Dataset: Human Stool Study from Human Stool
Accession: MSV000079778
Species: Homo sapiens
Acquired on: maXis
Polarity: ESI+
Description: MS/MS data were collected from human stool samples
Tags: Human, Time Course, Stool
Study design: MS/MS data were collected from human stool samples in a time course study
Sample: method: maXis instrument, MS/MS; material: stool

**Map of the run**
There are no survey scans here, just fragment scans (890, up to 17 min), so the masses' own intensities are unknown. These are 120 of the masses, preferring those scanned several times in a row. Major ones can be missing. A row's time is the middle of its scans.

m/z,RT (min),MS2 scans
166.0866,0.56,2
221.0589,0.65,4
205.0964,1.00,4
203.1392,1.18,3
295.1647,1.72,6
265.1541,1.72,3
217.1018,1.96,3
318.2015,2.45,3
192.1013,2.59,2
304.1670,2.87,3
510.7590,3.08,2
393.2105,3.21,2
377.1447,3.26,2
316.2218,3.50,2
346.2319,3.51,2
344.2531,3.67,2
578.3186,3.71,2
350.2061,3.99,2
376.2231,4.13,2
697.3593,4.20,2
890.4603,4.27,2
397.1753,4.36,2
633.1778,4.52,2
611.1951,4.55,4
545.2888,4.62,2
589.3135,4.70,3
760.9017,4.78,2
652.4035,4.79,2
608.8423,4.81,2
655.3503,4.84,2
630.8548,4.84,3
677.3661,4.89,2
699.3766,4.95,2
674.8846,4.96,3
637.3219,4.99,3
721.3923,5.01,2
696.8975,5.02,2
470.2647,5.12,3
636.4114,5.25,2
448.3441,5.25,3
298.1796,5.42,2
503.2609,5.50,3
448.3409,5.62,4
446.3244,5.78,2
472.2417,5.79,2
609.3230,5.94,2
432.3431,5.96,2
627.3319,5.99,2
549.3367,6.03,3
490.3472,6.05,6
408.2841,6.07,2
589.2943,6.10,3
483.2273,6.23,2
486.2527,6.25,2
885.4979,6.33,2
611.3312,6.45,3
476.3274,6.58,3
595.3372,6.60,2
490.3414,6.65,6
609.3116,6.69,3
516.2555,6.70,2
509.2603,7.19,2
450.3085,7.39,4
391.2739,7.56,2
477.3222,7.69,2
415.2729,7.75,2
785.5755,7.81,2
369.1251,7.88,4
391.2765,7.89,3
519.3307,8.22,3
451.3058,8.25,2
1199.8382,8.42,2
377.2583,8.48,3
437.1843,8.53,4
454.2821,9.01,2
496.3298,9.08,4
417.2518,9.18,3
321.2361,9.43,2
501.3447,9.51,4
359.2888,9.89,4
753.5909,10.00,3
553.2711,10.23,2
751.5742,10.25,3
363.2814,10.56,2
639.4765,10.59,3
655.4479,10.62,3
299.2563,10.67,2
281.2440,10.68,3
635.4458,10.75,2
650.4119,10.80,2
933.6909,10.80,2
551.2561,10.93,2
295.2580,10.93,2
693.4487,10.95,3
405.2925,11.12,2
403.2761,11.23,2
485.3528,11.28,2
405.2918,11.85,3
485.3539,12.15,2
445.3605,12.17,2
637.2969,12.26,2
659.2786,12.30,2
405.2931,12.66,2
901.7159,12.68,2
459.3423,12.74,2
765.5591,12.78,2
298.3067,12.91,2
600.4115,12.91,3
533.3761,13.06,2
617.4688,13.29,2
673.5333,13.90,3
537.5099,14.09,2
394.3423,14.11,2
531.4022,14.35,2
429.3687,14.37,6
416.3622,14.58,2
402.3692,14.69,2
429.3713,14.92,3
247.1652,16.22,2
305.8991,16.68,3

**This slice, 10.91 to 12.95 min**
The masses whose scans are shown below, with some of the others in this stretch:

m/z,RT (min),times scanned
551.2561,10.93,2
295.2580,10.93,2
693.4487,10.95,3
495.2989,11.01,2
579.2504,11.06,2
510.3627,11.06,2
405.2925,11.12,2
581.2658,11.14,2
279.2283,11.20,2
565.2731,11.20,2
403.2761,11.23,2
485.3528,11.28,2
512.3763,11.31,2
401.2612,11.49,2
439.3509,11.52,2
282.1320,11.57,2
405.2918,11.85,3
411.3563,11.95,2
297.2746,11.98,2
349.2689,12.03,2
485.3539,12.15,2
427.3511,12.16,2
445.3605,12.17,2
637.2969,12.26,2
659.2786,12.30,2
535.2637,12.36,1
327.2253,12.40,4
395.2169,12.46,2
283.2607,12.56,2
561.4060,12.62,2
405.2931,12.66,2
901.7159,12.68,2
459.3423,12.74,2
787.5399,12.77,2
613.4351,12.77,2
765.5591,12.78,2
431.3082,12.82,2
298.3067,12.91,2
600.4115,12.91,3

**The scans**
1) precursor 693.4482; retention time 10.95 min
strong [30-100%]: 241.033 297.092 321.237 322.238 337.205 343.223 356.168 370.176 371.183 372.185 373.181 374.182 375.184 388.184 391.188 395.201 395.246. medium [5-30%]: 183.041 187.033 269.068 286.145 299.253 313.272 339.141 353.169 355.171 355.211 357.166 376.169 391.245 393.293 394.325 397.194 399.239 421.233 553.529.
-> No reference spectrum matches. Formula candidates: C39H66O8P+, score 0.31.

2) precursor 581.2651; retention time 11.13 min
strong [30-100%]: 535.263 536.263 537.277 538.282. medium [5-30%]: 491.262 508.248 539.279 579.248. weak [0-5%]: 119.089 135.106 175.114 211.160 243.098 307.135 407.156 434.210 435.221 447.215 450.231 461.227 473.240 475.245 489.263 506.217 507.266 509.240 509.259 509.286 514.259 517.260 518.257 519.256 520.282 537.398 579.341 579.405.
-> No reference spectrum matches. No formula scored well. Neutral losses: CO2 to 537.277, CH2O2 to 535.263.

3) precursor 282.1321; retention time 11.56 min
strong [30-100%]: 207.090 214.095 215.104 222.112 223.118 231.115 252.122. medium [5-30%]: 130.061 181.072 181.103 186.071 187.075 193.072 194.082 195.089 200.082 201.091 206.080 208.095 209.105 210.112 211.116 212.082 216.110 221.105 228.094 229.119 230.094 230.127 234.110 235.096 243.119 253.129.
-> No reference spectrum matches. No formula scored well. Neutral losses: CH2O to 252.122, C2H4O2 to 222.112.

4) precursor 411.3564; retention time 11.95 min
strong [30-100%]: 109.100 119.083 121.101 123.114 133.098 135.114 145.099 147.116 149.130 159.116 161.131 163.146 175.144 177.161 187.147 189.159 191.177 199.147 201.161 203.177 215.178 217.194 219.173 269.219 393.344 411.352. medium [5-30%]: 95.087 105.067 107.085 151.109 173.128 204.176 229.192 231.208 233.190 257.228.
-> Formula C24H46N2O3 ([M+H]+), rings plus double bonds: 3. No structure assigned.
Fragment ions: 95.087 = C7H11+; 105.067 = C3H9N2O2+; 107.085 = C8H11+; 109.100 = C8H13+; 119.083 = C4H11N2O2+; 121.101 = C9H13+; 133.098 = C5H13N2O2+; 135.114 = C5H15N2O2+; 145.099 = C6H13N2O2+; 147.116 = C11H15+; 149.130 = C6H17N2O2+; 151.109 = C5H15N2O3+; 159.116 = C12H15+; 161.131 = C12H17+; 163.146 = C7H19N2O2+; 173.128 = C8H17N2O2+; 175.144 = C8H19N2O2+; 177.161 = C8H21N2O2+; 187.147 = C14H19+; 189.159 = C9H21N2O2+; 191.177 = C9H23N2O2+; 199.147 = C15H19+; 201.161 = C10H21N2O2+; 203.177 = C10H23N2O2+; 204.176 = C14H22N+; 217.194 = C16H25+; 219.173 = C15H23O+; 229.192 = C12H25N2O2+; 231.208 = C12H27N2O2+; 393.344 = C24H45N2O2+

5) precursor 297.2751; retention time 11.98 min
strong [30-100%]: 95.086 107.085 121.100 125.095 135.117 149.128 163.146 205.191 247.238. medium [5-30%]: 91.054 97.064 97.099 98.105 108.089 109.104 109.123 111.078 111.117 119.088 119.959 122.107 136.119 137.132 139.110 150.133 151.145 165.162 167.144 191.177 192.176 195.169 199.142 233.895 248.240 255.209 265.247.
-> Tentative composition C19H37O2+. A better scan would help confirm this. Much of the strong signal is not assigned to this ion.

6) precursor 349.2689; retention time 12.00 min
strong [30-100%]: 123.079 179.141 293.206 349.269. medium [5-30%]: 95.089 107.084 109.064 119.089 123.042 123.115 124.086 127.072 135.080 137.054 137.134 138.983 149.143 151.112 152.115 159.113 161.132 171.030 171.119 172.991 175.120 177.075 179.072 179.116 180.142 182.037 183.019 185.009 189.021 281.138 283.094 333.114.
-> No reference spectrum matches. No formula scored well. Neutral losses: C4H8 to 293.206. By mass alone: 137.134 C10H17+.

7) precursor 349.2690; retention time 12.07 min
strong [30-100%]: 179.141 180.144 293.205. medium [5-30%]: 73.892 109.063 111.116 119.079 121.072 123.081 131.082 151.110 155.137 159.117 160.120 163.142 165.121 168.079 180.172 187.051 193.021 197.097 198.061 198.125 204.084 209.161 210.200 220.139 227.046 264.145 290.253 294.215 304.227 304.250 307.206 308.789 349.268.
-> Ion formula C22H37O3+; adduct and structure open. A better scan would help confirm this. Much of the strong signal is not assigned to this ion.

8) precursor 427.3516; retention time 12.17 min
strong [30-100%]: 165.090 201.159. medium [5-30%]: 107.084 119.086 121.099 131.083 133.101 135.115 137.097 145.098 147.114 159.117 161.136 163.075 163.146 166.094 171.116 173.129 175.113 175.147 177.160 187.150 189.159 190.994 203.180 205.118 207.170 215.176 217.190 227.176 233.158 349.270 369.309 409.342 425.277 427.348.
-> Tentative composition C29H47O2+. A better scan would help confirm this. Much of the strong signal is not assigned to this ion.

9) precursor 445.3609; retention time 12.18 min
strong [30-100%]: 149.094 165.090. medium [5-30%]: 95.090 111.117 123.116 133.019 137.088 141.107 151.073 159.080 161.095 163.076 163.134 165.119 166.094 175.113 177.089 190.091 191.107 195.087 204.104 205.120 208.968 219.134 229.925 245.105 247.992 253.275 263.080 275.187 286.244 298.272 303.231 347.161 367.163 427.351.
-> Tentative composition C29H47O3+. What was isolated is the M+2 isotope of that ion.

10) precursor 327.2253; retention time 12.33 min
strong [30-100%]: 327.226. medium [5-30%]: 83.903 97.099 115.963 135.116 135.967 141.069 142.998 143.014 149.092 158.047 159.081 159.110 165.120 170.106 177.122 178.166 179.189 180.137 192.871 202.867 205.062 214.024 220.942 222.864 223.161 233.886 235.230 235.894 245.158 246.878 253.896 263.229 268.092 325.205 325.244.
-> Tentative composition C20H32NaO2+. A better scan would help confirm this.

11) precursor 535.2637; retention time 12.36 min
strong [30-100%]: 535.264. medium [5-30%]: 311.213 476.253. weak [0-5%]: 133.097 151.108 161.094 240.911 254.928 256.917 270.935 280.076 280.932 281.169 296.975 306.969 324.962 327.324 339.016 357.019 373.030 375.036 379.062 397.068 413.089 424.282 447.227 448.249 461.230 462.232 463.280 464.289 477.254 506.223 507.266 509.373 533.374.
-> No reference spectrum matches. No formula scored well. Neutral losses: CO to 507.266.

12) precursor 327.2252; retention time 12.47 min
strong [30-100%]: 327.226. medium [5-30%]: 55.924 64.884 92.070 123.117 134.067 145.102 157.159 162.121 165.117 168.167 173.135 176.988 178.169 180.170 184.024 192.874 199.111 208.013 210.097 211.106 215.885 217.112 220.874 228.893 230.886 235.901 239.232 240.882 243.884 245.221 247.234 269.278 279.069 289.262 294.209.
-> Tentative composition C20H32NaO2+. A better scan would help confirm this. Much of the strong signal is not assigned to this ion.

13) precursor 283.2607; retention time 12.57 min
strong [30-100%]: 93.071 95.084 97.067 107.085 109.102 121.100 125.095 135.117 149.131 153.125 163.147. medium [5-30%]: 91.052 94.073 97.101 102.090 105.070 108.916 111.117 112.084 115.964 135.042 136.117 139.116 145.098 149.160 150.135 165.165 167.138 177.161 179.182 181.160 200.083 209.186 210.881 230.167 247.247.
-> C18H35O2+; most likely C18H34O2 as [M+H]+. No structure assigned.
Fragment ions: 93.071 = C7H9+; 95.084 = C7H11+; 97.067 = C6H9O+; 97.101 = C7H13+; 105.070 = C8H9+; 107.085 = C8H11+; 109.102 = C8H13+; 111.117 = C8H15+; 121.100 = C9H13+; 125.095 = C8H13O+; 135.117 = C10H15+; 149.131 = C11H17+; 165.165 = C12H21+; 179.182 = C13H23+; 181.160 = C12H21O+

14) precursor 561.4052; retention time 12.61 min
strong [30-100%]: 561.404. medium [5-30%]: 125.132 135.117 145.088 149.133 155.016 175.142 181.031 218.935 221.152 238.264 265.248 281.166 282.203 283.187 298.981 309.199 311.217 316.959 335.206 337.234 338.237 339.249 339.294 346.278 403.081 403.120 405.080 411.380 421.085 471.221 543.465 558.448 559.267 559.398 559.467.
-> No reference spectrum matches. No formula scored well. By mass alone: 125.132 C9H17+.

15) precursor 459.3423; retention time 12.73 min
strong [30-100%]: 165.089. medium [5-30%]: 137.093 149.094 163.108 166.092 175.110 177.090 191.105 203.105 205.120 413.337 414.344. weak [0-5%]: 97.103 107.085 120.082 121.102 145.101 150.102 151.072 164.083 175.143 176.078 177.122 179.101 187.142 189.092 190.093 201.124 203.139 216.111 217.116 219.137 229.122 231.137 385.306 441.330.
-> C29H47O4+; most likely C29H46O4 as [M+H]+. No structure assigned. Likely class: Prenol lipids.
Structure candidates for C29H46O4 [M+H]+, most likely first: CC(=CCCC(C)CCCC(C)CCCC1(C)CCc2c(C)c(O)c(C)c(C)c2O1)C(=O)O (in silico) (0.13); Cc1c(C)c2c(c(C=O)c1O)CCC(C)(C(=O)CCC(C)CCCC(C)CCCC(C)C)O2 (0.10); something else (0.77)
Fragment ions: 149.094 = C10H13O+; 165.089 = C10H13O2+; 175.110 = C12H15O+; 177.090 = C11H13O2+; 191.105 = C12H15O2+; 203.105 = C13H15O2+; 205.120 = C13H17O2+; 219.137 = C14H19O2+; 231.137 = C15H19O2+; 413.337 = C28H45O2+

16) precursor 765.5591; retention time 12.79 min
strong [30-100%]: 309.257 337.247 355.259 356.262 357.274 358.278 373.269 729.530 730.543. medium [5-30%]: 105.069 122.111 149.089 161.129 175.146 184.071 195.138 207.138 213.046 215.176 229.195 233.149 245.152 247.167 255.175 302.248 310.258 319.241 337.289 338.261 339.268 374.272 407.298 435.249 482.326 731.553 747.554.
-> Tentative composition C48H77O7+. A better scan would help confirm this. Much of the strong signal is not assigned to this ion.

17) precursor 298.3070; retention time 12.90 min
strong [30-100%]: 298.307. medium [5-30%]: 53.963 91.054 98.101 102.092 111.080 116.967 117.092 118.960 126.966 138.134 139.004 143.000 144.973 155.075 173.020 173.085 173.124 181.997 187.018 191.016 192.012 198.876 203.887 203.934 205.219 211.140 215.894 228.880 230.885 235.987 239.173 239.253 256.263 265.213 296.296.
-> Tentative composition C19H40NO+. A better scan would help confirm this.

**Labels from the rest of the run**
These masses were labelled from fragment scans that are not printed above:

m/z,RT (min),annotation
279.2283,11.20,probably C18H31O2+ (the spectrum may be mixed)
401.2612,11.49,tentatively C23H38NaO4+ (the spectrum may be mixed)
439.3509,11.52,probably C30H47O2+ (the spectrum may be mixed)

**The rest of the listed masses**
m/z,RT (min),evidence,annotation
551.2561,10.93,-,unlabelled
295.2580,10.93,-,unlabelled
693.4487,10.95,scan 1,unlabelled
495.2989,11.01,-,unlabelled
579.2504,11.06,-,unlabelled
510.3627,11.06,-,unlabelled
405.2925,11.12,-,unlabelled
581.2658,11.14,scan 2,unlabelled
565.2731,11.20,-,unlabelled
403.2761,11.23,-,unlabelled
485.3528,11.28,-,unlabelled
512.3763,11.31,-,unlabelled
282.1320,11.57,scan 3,unlabelled
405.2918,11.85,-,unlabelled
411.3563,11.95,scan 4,probably C24H46N2O3 [M+H]+
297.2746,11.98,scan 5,tentatively C19H37O2+ (the spectrum may be mixed)
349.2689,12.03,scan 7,probably C22H37O3+ (the spectrum may be mixed)
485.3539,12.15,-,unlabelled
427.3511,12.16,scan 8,tentatively C29H47O2+ (the spectrum may be mixed)
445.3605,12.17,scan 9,perhaps an isotope peak of C29H47O3+
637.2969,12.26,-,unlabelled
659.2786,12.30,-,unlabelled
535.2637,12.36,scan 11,unlabelled
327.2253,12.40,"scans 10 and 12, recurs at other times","tentatively C20H32NaO2+ (perhaps background, or a peak's tail)"
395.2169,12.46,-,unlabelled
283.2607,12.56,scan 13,probably C18H34O2 [M+H]+
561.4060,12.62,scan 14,unlabelled
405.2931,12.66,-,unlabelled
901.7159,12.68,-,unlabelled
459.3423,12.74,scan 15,probably C29H46O4 [M+H]+
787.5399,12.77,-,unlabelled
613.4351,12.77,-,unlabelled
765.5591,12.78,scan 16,tentatively C48H77O7+ (the spectrum may be mixed)
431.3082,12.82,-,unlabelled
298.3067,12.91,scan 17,tentatively C19H40NO+
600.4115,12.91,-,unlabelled